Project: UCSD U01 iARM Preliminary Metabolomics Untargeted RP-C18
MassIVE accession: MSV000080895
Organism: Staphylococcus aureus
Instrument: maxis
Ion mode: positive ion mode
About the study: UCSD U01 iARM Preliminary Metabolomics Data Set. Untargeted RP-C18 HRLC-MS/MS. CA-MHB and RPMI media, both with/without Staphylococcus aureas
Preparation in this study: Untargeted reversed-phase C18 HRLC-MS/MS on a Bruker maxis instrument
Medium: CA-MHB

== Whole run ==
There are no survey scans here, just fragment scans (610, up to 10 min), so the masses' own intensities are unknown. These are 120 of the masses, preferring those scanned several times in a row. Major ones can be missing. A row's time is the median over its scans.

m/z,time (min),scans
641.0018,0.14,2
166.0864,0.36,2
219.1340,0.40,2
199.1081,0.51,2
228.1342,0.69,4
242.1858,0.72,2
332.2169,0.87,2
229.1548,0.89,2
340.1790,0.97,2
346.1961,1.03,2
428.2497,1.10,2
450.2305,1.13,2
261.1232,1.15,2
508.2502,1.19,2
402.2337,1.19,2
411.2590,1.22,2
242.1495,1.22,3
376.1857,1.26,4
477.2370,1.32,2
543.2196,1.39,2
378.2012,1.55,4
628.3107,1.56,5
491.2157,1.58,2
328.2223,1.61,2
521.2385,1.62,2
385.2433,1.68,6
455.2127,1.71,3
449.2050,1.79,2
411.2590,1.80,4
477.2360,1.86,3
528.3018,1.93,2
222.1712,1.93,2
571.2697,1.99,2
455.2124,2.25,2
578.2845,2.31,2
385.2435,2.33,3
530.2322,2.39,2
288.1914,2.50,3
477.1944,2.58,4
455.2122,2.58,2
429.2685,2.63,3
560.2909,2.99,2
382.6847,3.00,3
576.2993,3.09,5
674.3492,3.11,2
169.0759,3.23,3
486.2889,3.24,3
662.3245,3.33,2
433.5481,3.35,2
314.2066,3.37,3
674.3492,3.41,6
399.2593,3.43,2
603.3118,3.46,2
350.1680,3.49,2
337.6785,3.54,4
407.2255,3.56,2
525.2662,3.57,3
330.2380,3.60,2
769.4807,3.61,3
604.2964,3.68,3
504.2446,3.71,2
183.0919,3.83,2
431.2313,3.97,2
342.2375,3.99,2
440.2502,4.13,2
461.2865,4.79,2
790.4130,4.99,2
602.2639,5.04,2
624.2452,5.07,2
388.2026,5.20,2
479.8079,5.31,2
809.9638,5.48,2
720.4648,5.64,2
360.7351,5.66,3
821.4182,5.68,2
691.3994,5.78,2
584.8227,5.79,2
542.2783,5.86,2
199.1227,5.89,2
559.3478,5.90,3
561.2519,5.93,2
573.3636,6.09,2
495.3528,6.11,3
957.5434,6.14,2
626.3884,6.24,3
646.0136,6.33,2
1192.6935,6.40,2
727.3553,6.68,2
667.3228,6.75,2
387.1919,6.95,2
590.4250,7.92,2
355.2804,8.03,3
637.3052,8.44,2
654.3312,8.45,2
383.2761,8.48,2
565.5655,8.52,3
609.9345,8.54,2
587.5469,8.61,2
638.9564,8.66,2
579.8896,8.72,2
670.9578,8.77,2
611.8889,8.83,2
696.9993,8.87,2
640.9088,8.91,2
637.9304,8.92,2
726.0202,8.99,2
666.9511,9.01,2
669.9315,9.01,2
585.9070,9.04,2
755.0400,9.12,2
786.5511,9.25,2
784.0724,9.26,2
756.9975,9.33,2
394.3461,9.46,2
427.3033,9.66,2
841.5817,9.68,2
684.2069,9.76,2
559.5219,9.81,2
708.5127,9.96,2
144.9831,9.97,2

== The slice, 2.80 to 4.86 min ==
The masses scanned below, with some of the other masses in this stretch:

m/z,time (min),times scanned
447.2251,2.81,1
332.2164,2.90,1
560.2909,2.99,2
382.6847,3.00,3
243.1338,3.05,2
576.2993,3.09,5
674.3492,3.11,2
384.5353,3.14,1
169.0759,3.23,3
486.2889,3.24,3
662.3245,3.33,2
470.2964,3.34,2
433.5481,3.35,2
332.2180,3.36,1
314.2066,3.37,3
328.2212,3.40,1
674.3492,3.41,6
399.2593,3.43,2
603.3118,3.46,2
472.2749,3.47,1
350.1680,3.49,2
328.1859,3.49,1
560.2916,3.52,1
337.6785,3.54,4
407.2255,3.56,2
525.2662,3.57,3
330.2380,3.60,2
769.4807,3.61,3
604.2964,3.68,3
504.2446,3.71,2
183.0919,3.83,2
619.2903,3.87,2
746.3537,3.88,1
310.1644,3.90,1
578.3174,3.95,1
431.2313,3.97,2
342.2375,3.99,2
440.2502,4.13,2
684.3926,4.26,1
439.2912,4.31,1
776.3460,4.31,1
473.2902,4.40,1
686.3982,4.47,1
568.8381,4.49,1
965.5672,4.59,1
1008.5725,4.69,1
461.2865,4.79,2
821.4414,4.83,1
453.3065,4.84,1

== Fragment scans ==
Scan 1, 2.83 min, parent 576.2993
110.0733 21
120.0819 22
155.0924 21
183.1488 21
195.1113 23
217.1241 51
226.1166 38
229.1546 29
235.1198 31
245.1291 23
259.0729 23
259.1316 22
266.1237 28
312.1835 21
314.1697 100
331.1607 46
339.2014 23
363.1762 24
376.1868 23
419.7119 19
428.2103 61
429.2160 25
Formula: undetermined. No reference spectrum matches.

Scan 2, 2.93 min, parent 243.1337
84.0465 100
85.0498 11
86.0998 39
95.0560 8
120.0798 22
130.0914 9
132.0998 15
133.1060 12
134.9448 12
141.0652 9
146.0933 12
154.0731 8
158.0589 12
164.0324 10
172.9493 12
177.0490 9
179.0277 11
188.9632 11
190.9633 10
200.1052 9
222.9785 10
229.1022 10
Low-mass fragments fit 84.0465 C4H6NO+. Formula: undetermined. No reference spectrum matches.

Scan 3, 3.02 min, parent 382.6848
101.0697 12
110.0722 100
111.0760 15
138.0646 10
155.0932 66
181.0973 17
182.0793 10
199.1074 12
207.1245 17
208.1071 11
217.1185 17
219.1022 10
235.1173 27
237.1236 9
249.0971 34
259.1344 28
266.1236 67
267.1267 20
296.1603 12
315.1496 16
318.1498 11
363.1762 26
Low-mass fragments fit 101.0697 C4H9N2O+. Formula: undetermined. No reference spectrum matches.

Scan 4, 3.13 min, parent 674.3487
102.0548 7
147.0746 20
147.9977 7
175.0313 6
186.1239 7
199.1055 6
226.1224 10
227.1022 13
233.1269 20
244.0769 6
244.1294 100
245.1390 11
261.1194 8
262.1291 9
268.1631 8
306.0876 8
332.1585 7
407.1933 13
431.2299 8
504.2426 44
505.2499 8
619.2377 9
Tentative composition C32H48N7O9+. (p = 0.58).
Peak formulas, by exact mass:
102.0548 C4H8NO2+
186.1239 C8H16N3O2+
199.1055 C4H15N4O5+
226.1224 C15H16NO+
261.1194 C9H17N4O5+
268.1631 C8H22N5O5+
Chance of each structure for C32H47N7O9 [M+H]+:
CC(N)C(=O)NC(C(=O)N1CCCC1C(=O)NC(Cc1ccc(O)cc1)C(=O)N1CCCC1C(=O)NC(CCC(N)=O)C(=O)O)C(C)C, p=20%
something else, p=80%

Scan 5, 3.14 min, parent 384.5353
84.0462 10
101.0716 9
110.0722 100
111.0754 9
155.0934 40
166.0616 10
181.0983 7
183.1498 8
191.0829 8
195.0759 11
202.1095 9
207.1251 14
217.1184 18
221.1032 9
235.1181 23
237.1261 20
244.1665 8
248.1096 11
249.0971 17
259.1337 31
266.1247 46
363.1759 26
Low-mass fragments fit 101.0716 C4H9N2O+, 84.0462 C4H6NO+. Formula: undetermined. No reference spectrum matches.

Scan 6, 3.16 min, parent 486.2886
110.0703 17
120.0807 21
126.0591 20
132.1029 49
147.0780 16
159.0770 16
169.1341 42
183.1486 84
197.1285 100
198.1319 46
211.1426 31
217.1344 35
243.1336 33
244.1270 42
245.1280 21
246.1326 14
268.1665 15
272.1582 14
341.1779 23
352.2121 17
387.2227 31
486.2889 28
Likely formula C22H39N5O7 ([M+H]+, ion C22H40N5O7+). This scan alone may not settle the call. (p = 0.74).
Peak formulas, by exact mass:
110.0703 C5H8N3+
120.0807 C8H10N+
132.1029 C6H14NO2+
147.0780 C5H11N2O3+
159.0770 C6H11N2O3+
169.1341 C9H17N2O+
197.1285 C10H17N2O2+
217.1344 C13H17N2O+
244.1270 C5H18N5O6+
246.1326 C11H20NO5+
268.1665 C13H22N3O3+
272.1582 C7H22N5O6+
387.2227 C17H31N4O6+ (loss of C5H9NO)
486.2889 C22H40N5O7+ precursor

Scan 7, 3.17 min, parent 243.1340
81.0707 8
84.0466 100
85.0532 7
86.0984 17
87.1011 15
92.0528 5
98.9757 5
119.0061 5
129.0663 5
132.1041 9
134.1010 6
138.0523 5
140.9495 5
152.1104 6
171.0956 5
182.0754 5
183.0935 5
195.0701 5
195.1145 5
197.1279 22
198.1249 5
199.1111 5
Tentative composition C11H19N2O4+. Much of the strong signal is not assigned to this ion.

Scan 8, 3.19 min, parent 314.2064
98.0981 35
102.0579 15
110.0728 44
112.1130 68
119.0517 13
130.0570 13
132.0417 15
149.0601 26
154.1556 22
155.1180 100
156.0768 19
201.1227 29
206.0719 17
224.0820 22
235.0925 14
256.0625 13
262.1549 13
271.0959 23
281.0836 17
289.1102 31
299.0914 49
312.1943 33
Composition C15H28N3O4+; not identified further. This scan alone may not settle the call.

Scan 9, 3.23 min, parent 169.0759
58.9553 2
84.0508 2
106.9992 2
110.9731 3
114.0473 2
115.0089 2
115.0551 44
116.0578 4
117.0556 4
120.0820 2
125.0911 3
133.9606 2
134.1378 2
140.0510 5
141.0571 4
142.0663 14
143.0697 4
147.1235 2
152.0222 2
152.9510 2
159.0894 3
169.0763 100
Tentatively Norharman, c1ccc2c(c1)[nH]c1cnccc12 (C11H8N2, [M+H]+). This scan alone may not settle the call. (p = 0.58).
Peak formulas, by exact mass:
115.0551 C9H7+ (loss of C2H2N2)
140.0510 C10H6N+ (loss of CH3N)
142.0663 C10H8N+ (loss of HCN)
169.0763 C11H9N2+ precursor
Chance of each structure for C11H8N2 [M+H]+:
Norharman, c1ccc2c(c1)[nH]c1cnccc12, p=58%
Carboline, c1ccc2c(c1)[nH]c1ncccc12, p=4%
something else, p=38%

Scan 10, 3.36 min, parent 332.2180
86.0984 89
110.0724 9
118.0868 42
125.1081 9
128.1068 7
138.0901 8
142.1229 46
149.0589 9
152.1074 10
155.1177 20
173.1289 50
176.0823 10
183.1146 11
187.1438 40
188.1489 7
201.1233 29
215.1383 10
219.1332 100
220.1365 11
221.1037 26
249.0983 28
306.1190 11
Likely formula C15H29N3O5 ([M+H]+, ion C15H30N3O5+). (p = 0.99).
Peak formulas, by exact mass:
86.0984 C5H12N+
110.0724 C5H8N3+
118.0868 C5H12NO2+
125.1081 C7H13N2+
128.1068 C7H14NO+
138.0901 C8H12NO+
142.1229 C8H16NO+
152.1074 C9H14NO+
155.1177 C8H15N2O+
173.1289 C8H17N2O2+
176.0823 C9H10N3O+
183.1146 C9H15N2O2+
187.1438 C9H19N2O2+
201.1233 C9H17N2O3+
215.1383 C10H19N2O3+
219.1332 C9H19N2O4+
Chance of each structure for C15H29N3O5 [M+H]+:
Leu-Thr-Val, CC(C)CC(N)C(=O)NC(C(=O)NC(C(=O)O)C(C)C)C(C)O, p=7%
Ile-Thr-Val, CCC(C)C(N)C(=O)NC(C(=O)NC(C(=O)O)C(C)C)C(C)O, p=5%
something else, p=88%

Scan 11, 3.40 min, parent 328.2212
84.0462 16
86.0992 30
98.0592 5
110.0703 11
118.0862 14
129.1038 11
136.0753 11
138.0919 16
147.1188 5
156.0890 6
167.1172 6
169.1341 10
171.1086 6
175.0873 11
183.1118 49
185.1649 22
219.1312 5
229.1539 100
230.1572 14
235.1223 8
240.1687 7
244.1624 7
Tentative composition C16H30N3O4+. (p = 0.58).
Peak formulas, by exact mass:
84.0462 C4H6NO+
98.0592 C5H8NO+
110.0703 C5H8N3+
118.0862 C5H12NO2+
129.1038 C6H13N2O+
136.0753 C8H10NO+
138.0919 C8H12NO+
147.1188 C11H15+
167.1172 C9H15N2O+
169.1341 C9H17N2O+
175.0873 C10H11N2O+
183.1118 C9H15N2O2+
185.1649 C10H21N2O+
229.1539 C11H21N2O3+ (loss of C5H9NO)
240.1687 C12H22N3O2+ (loss of C4H8O2)
Chance of each structure for C16H29N3O4 [M+H]+:
Diprotin B, CC(C)CC(NC(=O)C1CCCN1C(=O)C(N)C(C)C)C(=O)O, p=20%
CCC(C)C(NC(=O)C1CCCN1C(=O)C(N)C(C)C)C(=O)O, p=7%
something else, p=73%

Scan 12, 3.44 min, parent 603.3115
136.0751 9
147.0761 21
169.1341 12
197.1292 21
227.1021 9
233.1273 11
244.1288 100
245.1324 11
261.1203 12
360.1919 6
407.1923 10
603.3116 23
Likely CC(C)C(N)C(=O)N1CCCC1C(=O)NC(Cc1ccc(O)cc1)C(=O)N1CCCC1C(=O)NC(CCC(N)=O)C(=O)O or a close isomer (C29H42N6O8, [M+H]+). (p = 0.77).
Peak formulas, by exact mass:
136.0751 C8H10NO+
147.0761 C5H11N2O3+
169.1341 C9H17N2O+
197.1292 C10H17N2O2+
261.1203 C9H17N4O5+
603.3116 C29H43N6O8+ precursor

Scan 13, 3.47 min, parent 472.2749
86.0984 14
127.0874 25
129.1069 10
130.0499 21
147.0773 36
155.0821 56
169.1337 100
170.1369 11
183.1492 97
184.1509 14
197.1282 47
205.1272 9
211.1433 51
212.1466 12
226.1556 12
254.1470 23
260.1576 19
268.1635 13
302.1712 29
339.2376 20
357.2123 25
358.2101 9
Likely formula C21H37N5O7 ([M+H]+, ion C21H38N5O7+). (p = 0.78).
Peak formulas, by exact mass:
86.0984 C5H12N+
127.0874 C6H11N2O+
130.0499 C5H8NO3+
147.0773 C5H11N2O3+
155.0821 C7H11N2O2+
169.1337 C9H17N2O+
183.1492 C10H19N2O+
197.1282 C10H17N2O2+
226.1556 C11H20N3O2+
254.1470 C7H20N5O5+
357.2123 C16H29N4O5+

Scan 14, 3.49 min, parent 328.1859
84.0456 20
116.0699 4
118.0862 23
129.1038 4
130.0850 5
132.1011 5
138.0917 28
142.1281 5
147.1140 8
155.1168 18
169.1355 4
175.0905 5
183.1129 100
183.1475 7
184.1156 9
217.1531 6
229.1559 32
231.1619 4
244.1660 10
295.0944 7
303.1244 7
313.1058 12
Tentative composition C15H26N3O5+. The call may need more than this one scan. (p = 0.53).
Peak formulas, by exact mass:
84.0456 C4H6NO+
116.0699 C5H10NO2+
118.0862 C5H12NO2+
129.1038 C6H13N2O+
130.0850 C6H12NO2+
132.1011 C6H14NO2+
138.0917 C8H12NO+
147.1140 C6H15N2O2+
155.1168 C8H15N2O+
169.1355 C9H17N2O+
183.1129 C9H15N2O2+
217.1531 C10H21N2O3+
229.1559 C11H21N2O3+ (loss of C4H5NO2)
244.1660 C11H22N3O3+ (loss of C4H4O2)

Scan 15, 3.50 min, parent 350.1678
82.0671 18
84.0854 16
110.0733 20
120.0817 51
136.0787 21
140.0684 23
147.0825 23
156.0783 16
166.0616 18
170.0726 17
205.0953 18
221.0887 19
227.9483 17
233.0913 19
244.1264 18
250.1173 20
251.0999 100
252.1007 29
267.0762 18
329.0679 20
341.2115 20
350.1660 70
Low-mass fragments fit 120.0817 C8H10N+, 82.0671 C5H8N+. Formula: undetermined. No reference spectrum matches.

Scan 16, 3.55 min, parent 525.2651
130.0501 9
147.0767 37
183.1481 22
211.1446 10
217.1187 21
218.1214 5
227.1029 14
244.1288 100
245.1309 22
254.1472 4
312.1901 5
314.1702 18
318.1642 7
Tentative composition C23H37N6O8+. (p = 0.53).
Peak formulas, by exact mass:
130.0501 C5H8NO3+
147.0767 C5H11N2O3+
211.1446 C11H19N2O2+
254.1472 C7H20N5O5+

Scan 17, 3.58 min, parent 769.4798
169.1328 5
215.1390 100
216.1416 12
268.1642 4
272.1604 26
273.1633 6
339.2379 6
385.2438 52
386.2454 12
Composition C36H65N8O10+; not identified further. (p = 0.99)

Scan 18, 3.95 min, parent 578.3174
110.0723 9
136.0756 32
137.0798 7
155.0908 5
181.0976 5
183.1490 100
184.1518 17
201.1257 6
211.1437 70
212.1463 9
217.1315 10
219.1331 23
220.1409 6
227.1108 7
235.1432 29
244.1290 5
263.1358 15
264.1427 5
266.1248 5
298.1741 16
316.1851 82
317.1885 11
Likely formula C28H43N5O8 ([M+H]+, ion C28H44N5O8+). (p = 0.95).
Peak formulas, by exact mass:
110.0723 C5H8N3+
136.0756 C8H10NO+
181.0976 C9H13N2O2+
183.1490 C10H19N2O+
201.1257 C9H17N2O3+
211.1437 C11H19N2O2+
217.1315 C8H17N4O3+
220.1409 C7H18N5O3+
244.1290 C10H18N3O4+
263.1358 C9H19N4O5+
264.1427 C11H22NO6+

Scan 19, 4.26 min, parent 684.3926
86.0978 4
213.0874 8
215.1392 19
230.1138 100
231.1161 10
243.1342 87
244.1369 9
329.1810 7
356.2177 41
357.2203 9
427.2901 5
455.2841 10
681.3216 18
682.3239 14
Likely formula C31H53N7O10 ([M+H]+, ion C31H54N7O10+). (p = 0.94).
Peak formulas, by exact mass:
86.0978 C5H12N+
215.1392 C10H19N2O3+

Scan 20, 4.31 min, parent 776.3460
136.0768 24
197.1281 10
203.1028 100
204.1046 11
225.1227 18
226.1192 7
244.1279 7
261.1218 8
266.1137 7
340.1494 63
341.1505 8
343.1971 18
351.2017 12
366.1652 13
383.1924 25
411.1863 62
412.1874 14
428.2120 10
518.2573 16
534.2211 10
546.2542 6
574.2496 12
Likely formula C35H49N7O13 ([M+H]+, ion C35H50N7O13+). (p = 0.92). Likely class: Polypeptides.
Peak formulas, by exact mass:
136.0768 C8H10NO+
197.1281 C10H17N2O2+
226.1192 C10H16N3O3+
Chance of each structure for C35H49N7O13 [M+H]+:
CC(C)CC(NC(=O)C1CCC(=O)N1)C(=O)NC(CC(=O)O)C(=O)NC(C)C(=O)NC(Cc1ccc(O)cc1)C(=O)N1CCCC1C(=O)NC(CO)C(=O)O (in silico), p=10%
something else, p=90%

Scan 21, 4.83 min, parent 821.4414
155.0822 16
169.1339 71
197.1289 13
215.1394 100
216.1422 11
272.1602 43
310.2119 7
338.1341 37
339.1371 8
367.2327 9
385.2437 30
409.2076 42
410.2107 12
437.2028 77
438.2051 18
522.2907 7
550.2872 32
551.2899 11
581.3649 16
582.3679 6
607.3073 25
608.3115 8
Likely formula C38H60N8O12 ([M+H]+, ion C38H61N8O12+). (p = 0.93).
Peak formulas, by exact mass:
155.0822 C7H11N2O2+
169.1339 C9H17N2O+
197.1289 C10H17N2O2+
Chance of each structure for C38H60N8O12 [M+H]+:
CC(C)CC(NC(=O)C(NC(=O)C1CCCN1C(=O)C(CCC(=O)O)NC(=O)C1CCC(=O)N1)C(C)C)C(=O)NCC(=O)N1CCCC1C(=O)NC(C(=O)O)C(C)C (in silico), p=20%
something else, p=80%

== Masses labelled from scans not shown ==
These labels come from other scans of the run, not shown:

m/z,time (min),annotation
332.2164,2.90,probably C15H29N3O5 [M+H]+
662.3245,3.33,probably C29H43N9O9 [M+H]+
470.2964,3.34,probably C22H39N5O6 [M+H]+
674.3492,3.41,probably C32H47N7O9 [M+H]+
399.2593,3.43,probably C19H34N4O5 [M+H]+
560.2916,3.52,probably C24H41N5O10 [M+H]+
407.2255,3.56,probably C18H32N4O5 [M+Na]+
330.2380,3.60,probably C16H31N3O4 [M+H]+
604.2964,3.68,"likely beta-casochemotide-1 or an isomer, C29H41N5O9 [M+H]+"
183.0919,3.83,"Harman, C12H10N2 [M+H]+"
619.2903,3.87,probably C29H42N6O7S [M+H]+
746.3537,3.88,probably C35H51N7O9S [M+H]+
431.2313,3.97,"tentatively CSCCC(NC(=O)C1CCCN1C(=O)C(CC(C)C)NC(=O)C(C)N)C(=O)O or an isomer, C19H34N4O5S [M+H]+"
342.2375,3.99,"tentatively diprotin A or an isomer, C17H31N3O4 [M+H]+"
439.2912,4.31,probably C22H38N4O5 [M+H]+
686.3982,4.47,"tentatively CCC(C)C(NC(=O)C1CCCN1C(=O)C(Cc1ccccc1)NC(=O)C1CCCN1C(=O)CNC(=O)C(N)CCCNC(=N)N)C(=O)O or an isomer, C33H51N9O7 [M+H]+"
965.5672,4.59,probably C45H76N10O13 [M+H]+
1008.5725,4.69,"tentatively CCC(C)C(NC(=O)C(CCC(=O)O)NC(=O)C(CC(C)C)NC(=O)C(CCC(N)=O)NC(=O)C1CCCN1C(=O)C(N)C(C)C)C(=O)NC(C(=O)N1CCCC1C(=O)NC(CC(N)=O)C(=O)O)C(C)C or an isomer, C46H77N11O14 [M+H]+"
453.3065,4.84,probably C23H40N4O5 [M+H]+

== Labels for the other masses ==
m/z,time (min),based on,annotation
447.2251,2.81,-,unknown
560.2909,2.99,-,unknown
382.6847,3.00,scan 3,unknown
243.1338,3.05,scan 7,tentatively C11H19N2O4+ (the spectrum may be mixed)
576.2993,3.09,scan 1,unknown
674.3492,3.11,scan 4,tentatively C32H48N7O9+
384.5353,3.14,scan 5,unknown
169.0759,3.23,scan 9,"tentatively Norharman, C11H8N2 [M+H]+"
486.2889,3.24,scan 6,probably C22H39N5O7 [M+H]+
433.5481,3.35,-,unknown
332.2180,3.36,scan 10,probably C15H29N3O5 [M+H]+
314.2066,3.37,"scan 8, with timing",probably [M+H-H2O]+ of the molecule that gives 332.2180 (C15H29N3O5)
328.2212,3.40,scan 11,tentatively C16H30N3O4+
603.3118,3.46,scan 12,"likely CC(C)C(N)C(=O)N1CCCC1C(=O)NC(Cc1ccc(O)cc1)C(=O)N1CCCC1C(=O)NC(CCC(N)=O)C(=O)O or an isomer, C29H42N6O8 [M+H]+"
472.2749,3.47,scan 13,probably C21H37N5O7 [M+H]+
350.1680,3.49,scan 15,unknown
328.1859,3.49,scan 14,tentatively C15H26N3O5+
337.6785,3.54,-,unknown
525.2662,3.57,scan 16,tentatively C23H37N6O8+
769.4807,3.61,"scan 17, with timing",probably [2M+H]+ of the molecule that gives 407.2255 (C18H32N4O5)
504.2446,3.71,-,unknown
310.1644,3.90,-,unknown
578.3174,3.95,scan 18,probably C28H43N5O8 [M+H]+
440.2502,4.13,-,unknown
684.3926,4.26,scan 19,probably C31H53N7O10 [M+H]+
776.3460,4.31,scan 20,probably C35H49N7O13 [M+H]+
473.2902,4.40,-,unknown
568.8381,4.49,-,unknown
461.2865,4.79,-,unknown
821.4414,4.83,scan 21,probably C38H60N8O12 [M+H]+

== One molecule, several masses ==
- At 3.36 min, 2 masses probably come from one molecule, C15H29N3O5: 332.2180 [M+H]+ and 314.2066 [M+H-H2O]+.
- At 3.56 min, 2 masses probably come from one molecule, C18H32N4O5: 407.2255 [M+Na]+ and 769.4807 [2M+H]+.